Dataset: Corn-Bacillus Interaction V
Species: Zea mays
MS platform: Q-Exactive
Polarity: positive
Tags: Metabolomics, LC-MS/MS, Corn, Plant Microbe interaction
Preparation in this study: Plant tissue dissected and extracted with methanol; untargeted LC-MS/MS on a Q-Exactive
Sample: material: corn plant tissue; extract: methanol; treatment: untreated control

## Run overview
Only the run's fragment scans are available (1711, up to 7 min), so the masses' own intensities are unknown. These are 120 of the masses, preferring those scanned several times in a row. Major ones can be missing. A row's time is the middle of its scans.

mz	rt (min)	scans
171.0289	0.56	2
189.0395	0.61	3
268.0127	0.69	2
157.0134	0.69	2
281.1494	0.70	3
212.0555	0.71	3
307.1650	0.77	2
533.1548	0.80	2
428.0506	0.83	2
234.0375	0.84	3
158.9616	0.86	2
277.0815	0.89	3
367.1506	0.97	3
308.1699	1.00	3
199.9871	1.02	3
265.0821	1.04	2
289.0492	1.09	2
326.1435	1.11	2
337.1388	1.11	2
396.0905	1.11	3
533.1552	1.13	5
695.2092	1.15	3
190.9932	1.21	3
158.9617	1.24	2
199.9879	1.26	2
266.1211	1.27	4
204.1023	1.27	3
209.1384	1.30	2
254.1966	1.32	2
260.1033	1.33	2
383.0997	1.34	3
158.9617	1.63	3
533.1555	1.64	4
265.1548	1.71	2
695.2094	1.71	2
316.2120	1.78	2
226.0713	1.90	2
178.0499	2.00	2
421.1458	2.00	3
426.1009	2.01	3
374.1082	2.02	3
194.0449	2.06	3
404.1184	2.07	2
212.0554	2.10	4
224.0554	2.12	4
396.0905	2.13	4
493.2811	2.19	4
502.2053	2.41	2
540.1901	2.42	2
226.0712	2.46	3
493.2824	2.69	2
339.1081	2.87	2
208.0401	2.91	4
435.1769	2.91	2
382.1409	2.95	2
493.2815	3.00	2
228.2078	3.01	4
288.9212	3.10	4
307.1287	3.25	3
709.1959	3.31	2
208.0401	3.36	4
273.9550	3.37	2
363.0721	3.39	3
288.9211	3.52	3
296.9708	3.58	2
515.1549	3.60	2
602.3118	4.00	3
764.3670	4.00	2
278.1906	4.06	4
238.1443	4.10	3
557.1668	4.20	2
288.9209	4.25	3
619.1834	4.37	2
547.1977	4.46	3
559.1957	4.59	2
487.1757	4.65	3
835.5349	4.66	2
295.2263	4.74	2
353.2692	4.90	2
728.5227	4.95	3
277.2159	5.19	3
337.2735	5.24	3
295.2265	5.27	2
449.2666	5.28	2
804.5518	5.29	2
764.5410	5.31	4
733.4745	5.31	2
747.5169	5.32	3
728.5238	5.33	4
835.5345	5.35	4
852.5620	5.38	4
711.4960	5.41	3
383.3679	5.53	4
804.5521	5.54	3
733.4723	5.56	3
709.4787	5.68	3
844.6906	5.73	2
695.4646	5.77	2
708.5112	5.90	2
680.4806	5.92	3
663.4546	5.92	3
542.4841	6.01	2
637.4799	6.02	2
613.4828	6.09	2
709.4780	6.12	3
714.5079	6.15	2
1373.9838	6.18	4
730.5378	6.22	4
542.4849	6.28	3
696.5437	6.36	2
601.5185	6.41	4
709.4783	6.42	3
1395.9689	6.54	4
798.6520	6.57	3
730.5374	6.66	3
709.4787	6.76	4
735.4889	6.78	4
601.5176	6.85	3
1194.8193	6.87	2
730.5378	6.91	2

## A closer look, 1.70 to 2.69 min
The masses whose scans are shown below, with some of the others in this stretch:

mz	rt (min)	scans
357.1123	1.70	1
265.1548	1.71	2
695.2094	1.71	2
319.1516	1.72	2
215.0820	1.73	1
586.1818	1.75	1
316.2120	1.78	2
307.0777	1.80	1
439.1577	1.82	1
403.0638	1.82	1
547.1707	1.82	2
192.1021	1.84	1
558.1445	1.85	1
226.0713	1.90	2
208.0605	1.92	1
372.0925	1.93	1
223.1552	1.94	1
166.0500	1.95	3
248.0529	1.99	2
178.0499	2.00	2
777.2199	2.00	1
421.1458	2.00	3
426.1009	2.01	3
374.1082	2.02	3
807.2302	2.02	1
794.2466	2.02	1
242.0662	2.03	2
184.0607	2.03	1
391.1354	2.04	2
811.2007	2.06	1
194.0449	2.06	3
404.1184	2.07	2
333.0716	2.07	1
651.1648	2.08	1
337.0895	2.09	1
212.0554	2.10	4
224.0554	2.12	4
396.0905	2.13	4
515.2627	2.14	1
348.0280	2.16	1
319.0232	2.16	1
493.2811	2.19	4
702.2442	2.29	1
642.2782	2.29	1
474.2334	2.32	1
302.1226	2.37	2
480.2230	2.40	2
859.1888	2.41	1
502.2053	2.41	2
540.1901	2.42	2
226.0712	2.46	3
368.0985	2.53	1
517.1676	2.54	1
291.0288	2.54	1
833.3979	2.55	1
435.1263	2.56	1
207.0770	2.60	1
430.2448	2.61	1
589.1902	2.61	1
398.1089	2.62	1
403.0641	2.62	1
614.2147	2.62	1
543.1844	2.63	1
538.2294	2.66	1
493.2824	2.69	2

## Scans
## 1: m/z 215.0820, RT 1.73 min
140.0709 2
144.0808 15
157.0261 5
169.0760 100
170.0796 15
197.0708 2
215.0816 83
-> Ion C12H11N2O2+, likely [M+H]+ of C12H10N2O2; structure open.

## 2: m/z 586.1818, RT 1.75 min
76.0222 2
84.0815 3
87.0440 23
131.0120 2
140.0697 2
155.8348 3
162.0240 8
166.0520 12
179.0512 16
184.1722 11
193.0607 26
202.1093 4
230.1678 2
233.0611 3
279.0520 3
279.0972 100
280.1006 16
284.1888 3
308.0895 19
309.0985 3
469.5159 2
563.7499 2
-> Fragments: 279.0972 C13H15N2O5+, 193.0607 C9H9N2O3+, 87.0440 C4H7O2+. Ion formula probably C23H32N5O11S+.

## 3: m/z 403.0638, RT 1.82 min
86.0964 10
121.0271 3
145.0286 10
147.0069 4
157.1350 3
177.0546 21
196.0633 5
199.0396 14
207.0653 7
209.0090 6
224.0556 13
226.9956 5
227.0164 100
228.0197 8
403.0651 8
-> Peaks explained: 227.0164 C7H8NaO7+, 199.0396 C12H7O3+, 177.0546 C10H9O3+, 145.0286 C9H5O2+. Ion C17H16NaO10+, likely [M+Na]+ of C17H16O10; structure open.

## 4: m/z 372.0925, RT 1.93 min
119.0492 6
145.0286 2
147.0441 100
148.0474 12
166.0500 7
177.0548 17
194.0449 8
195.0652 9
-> Peaks explained: 195.0652 C10H11O4+, 194.0449 C9H8NO4+, 177.0548 C10H9O3+, 147.0441 C9H7O2+. Ion formula probably C15H18NO10+.

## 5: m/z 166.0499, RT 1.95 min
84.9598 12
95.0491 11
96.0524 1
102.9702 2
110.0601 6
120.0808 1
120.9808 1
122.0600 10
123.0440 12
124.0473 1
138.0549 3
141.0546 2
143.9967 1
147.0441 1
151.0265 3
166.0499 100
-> Assigned product ions: 123.0440 C7H7O2+, 122.0600 C7H8NO+, 95.0491 C6H7O+. Ion formula C8H8NO3+; adduct and structure open. Likely class: Benzoxazoles. May be an in-source fragment.

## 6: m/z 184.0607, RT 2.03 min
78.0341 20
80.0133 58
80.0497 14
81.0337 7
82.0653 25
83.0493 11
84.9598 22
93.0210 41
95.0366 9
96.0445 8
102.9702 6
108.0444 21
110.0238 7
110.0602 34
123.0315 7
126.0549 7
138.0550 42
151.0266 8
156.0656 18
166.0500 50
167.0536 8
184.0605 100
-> Assigned product ions: 166.0500 C8H8NO3+, 138.0550 C7H8NO2+, 80.0133 C4H2NO+. Ion C8H10NO4+, likely [M+H]+ of C8H9NO4; structure open.
Possible structures for C8H9NO4 [M+H]+ (probability):
10% 3,6-dimethoxypyridine-2-carboxylic acid, COc1ccc(OC)c(C(=O)O)n1
3% 5,6-dimethoxypyridine-2-carboxylic acid, COc1ccc(C(=O)O)nc1OC
87% something else

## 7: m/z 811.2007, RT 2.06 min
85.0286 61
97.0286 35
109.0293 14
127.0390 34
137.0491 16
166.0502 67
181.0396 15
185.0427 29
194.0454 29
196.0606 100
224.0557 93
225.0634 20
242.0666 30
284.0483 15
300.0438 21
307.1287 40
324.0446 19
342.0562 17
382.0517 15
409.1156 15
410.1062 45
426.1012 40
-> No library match. No confident formula. By mass alone: 109.0293 C6H5O2+, 97.0286 C5H5O2+, 85.0286 C4H5O2+.

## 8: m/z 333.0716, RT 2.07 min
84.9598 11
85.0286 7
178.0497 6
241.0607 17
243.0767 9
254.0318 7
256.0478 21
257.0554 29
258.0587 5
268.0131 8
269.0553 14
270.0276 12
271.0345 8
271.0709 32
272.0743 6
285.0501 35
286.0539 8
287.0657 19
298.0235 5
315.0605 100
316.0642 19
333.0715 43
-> Fragments: 315.0605 C15H11N2O6+, 285.0501 C14H9N2O5+, 271.0709 C14H11N2O4+. Ion C15H13N2O7+, likely [M+H]+ of C15H12N2O7; structure open.

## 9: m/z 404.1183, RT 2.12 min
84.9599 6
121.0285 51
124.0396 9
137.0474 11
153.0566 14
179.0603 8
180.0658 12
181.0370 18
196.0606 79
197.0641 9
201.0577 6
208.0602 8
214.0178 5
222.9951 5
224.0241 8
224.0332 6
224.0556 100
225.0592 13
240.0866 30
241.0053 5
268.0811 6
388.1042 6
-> Assigned ions: 224.0556 C10H10NO5+, 196.0606 C9H10NO4+. Ion C16H22NO11+, likely [M+H]+ of C16H21NO11; structure open.
Possible structures for C16H21NO11 [M+H]+ (probability):
33% COc1ccc2c(c1OC)OC(OC1OC(CO)C(O)C(O)C1O)C(=O)N2O
67% something else

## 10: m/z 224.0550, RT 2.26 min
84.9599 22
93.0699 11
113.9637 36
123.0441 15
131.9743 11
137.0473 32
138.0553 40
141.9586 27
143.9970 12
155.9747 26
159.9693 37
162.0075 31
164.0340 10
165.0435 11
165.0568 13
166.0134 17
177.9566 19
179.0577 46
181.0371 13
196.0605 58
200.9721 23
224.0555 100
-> Assigned ions: 196.0605 C9H10NO4+, 166.0134 C7H4NO4+, 138.0553 C7H8NO2+, 123.0441 C7H7O2+. Ion formula probably C10H10NO5+.

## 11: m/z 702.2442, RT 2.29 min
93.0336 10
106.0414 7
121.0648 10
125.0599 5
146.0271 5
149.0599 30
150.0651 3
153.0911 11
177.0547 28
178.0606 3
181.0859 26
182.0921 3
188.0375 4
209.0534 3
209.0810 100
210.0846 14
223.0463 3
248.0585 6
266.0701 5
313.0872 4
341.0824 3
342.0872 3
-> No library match. No confident formula.

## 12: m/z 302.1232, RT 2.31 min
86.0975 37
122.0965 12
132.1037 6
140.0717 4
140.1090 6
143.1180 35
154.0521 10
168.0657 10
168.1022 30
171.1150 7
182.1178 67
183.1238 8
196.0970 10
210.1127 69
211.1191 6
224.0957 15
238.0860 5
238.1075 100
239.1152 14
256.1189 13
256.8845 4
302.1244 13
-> Fragments: 238.1075 C12H16NO4+, 210.1127 C11H16NO3+, 182.1178 C10H16NO2+. Ion formula probably C13H20NO7+.

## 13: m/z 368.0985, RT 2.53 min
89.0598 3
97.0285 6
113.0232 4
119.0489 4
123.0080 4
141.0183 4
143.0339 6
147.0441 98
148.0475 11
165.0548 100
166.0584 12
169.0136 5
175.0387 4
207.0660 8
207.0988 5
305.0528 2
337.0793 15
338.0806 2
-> Assigned product ions: 207.0660 C11H11O4+, 169.0136 C7H5O5+, 165.0548 C9H9O3+, 147.0441 C9H7O2+, 143.0339 C6H7O4+, 97.0285 C5H5O2+. Ion C16H18NO9+, likely [M+NH4]+ of C16H14O9; structure open.

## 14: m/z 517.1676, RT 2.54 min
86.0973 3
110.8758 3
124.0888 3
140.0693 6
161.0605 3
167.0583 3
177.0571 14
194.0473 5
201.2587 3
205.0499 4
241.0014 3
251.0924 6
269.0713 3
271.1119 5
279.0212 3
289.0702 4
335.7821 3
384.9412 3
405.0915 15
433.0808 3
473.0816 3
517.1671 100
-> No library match. No confident formula. By mass alone: 86.0973 C5H12N+. Often a marker: 86.0973 (leucine or isoleucine immonium); isomers are possible.

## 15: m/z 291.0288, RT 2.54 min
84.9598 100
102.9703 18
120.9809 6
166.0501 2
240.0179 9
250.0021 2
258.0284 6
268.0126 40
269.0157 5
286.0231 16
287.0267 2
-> Probably not a sample metabolite as such: calcium adduct ion, CaC11H11N2O5+.

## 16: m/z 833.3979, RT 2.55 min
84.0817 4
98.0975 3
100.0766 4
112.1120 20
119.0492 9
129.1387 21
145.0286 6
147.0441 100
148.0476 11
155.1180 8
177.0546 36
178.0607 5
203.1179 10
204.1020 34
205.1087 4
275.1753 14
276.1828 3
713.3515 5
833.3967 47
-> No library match. No confident formula. By mass alone: 129.1387 C7H17N2+, 112.1120 C7H14N+.

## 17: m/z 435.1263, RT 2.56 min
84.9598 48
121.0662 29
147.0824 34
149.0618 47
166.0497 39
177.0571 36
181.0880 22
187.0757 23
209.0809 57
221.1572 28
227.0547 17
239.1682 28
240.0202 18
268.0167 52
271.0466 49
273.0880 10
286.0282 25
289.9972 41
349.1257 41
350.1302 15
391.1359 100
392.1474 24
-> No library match. No confident formula. Neutral losses: CO2 to 391.1359, C3H2O3 to 349.1257.

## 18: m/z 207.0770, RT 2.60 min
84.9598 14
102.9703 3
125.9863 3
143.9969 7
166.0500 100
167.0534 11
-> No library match. Ranked ion formulas (unconfirmed): C10H11N2O3+, score 0.65. Top candidate: [M+H]+ of C10H10N2O3.

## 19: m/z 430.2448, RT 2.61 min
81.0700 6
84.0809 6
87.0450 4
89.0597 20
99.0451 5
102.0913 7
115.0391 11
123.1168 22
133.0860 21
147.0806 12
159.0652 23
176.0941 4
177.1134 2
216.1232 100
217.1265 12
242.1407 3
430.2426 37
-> Fragment formulas: 216.1232 C10H18NO4+, 159.0652 C7H11O4+. Tentatively COC(=O)CCC(=O)OCCN1C(C)(C)CC(OC(=O)CCC(=O)OC)CC1(C)C (C21H35NO8, [M+H]+).
Possible structures for C21H35NO8 [M+H]+ (probability):
65% COC(=O)CCC(=O)OCCN1C(C)(C)CC(OC(=O)CCC(=O)OC)CC1(C)C
35% something else

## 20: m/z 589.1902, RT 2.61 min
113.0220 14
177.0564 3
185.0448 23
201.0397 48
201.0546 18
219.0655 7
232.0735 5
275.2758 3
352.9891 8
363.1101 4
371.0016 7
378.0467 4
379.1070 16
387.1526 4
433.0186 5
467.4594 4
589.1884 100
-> Ion formula probably C27H34NaO13+. A better scan would help confirm this.

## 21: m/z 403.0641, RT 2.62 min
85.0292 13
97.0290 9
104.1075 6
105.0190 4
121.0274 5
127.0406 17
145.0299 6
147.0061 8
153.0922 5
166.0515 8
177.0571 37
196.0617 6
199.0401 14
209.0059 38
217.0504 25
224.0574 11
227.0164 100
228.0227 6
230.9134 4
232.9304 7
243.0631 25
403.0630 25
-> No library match. No confident formula. By mass alone: 104.1075 C5H14NO+, 97.0290 C5H5O2+, 85.0292 C4H5O2+.

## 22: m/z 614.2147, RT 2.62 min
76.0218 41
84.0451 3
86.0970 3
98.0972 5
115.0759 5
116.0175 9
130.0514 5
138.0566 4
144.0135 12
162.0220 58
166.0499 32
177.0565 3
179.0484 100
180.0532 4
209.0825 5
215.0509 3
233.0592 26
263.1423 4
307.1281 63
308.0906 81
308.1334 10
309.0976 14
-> Fragments: 162.0220 C5H8NO3S+, 76.0218 C2H6NS+. Ion formula probably C25H36N5O11S+.

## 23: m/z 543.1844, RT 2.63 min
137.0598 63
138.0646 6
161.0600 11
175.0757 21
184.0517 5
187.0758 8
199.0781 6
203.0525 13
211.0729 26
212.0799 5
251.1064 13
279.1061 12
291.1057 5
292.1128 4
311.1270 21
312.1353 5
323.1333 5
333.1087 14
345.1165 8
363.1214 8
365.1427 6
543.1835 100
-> Peaks explained: 211.0729 C12H12NaO2+, 175.0757 C11H11O2+, 137.0598 C8H9O2+. [M+Na]+ of C26H32O11; a weak lead is COc1cc(C2Oc3c(OC)cc(C=CCOC4OC(CO)C(O)C(O)C4O)cc3C2CO)ccc1O or something close to it. Likely class: 2-arylbenzofuran flavonoids.
Possible structures for C26H32O11 [M+Na]+ (probability):
35% COc1cc(C2Oc3c(OC)cc(C=CCOC4OC(CO)C(O)C(O)C4O)cc3C2CO)ccc1O
8% Dehydrodiconiferyl alcohol 4-O-beta-D-glucopyranoside, COc1cc(C2Oc3c(OC)cc(C=CCO)cc3C2CO)ccc1OC1OC(CO)C(O)C(O)C1O
57% something else

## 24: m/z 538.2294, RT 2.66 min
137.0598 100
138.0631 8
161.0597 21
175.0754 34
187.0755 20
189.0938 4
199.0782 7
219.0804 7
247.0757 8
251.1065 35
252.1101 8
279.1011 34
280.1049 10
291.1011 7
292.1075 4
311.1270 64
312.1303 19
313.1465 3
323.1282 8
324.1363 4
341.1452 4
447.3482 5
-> Comes out with scan 23, and together they fit one molecule, C26H32O11, as [M+Na]+ there and [M+NH4]+ here. From this scan alone: Assigned ions: 311.1270 C19H19O4+, 279.1011 C18H15O3+, 251.1065 C17H15O2+, 175.0754 C11H11O2+, 161.0597 C10H9O2+, 137.0598 C8H9O2+. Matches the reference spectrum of Dehydrodiconiferyl alcohol 4-O-beta-D-glucopyranoside. Formula C26H32O11, ion [M+NH4]+, structure COc1cc(C2Oc3c(OC)cc(C=CCO)cc3C2CO)ccc1OC1OC(CO)C(O)C(O)C1O. No standard was run, so an isomer is possible. Belongs to Phenylpropanoids and polyketides > 2-arylbenzofuran flavonoids.

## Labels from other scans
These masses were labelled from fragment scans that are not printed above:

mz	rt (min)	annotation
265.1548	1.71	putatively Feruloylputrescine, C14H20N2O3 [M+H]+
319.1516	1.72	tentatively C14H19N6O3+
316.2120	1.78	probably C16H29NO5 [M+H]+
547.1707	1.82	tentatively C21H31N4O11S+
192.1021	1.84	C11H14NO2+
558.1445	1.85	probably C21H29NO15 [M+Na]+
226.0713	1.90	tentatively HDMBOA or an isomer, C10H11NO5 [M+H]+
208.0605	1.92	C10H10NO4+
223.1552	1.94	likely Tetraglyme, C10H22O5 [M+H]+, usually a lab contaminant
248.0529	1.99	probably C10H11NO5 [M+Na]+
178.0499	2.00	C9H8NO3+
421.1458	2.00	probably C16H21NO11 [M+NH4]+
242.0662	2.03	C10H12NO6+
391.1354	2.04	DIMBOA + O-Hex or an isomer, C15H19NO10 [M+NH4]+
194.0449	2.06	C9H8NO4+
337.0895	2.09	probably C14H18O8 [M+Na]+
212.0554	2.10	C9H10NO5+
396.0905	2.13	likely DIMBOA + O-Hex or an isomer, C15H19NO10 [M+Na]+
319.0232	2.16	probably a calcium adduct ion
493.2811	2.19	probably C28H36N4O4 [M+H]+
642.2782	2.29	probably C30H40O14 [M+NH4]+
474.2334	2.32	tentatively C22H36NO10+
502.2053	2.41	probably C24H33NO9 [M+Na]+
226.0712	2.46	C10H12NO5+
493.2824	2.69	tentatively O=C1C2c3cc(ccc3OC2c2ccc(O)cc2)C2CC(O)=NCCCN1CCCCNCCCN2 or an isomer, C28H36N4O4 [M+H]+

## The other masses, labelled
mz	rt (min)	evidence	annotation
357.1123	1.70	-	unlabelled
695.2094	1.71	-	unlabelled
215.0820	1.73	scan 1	probably C12H10N2O2 [M+H]+
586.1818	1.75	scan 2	tentatively C23H32N5O11S+
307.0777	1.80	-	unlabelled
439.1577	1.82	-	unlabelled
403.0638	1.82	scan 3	probably C17H16O10 [M+Na]+
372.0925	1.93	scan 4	tentatively C15H18NO10+
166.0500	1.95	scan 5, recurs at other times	C8H8NO3+ (perhaps background, or a peak's tail)
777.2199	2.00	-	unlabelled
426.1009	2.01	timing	probably [M+Na]+ of the molecule that gives 404.1184 (C16H21NO11)
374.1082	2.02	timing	probably [M+H]+ of the molecule that gives 391.1354 (DIMBOA + O-Hex or an isomer)
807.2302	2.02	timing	probably [2M+H]+ of the molecule that gives 404.1184 (C16H21NO11)
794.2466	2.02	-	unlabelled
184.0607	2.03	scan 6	probably C8H9NO4 [M+H]+
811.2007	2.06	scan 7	unlabelled
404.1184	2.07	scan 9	probably C16H21NO11 [M+H]+
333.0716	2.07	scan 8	probably C15H12N2O7 [M+H]+
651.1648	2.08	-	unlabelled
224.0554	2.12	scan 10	tentatively C10H10NO5+
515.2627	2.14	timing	probably [M+Na]+ of the molecule that gives 493.2811 (C28H36N4O4)
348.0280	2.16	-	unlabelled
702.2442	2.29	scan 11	unlabelled
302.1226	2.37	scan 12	tentatively C13H20NO7+
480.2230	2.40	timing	probably [M+H]+ of the molecule that gives 502.2053 (C24H33NO9)
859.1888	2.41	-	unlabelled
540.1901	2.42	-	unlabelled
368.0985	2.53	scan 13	probably C16H14O9 [M+NH4]+
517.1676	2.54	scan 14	unlabelled
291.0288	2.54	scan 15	probably a calcium adduct ion
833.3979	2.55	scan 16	unlabelled
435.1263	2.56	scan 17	unlabelled
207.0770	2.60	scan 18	unlabelled
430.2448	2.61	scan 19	tentatively COC(=O)CCC(=O)OCCN1C(C)(C)CC(OC(=O)CCC(=O)OC)CC1(C)C, C21H35NO8 [M+H]+, usually a lab contaminant
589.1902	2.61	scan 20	tentatively C27H34NaO13+
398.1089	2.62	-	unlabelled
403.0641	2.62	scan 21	unlabelled
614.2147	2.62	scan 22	tentatively C25H36N5O11S+
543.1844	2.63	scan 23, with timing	tentatively COc1cc(C2Oc3c(OC)cc(C=CCOC4OC(CO)C(O)C(O)C4O)cc3C2CO)ccc1O or an isomer, C26H32O11 [M+Na]+, though it may just be [M+Na]+ of the molecule that gives 538.2294 (C26H32O11)
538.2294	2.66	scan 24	putatively Dehydrodiconiferyl alcohol 4-O-beta-D-glucopyranoside or an isomer, C26H32O11 [M+NH4]+

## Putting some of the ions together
- At 2.04 min, 2 masses probably come from one molecule, DIMBOA + O-Hex or an isomer (C15H19NO10): 391.1354 [M+NH4]+ and 374.1082 [M+H]+.
- At 2.07 min, 3 masses probably come from one molecule, C16H21NO11: 404.1184 [M+H]+, 426.1009 [M+Na]+ and 807.2302 [2M+H]+.
- At 2.19 min, 2 masses probably come from one molecule, C28H36N4O4: 493.2811 [M+H]+ and 515.2627 [M+Na]+.
- At 2.41 min, 2 masses probably come from one molecule, C24H33NO9: 502.2053 [M+Na]+ and 480.2230 [M+H]+.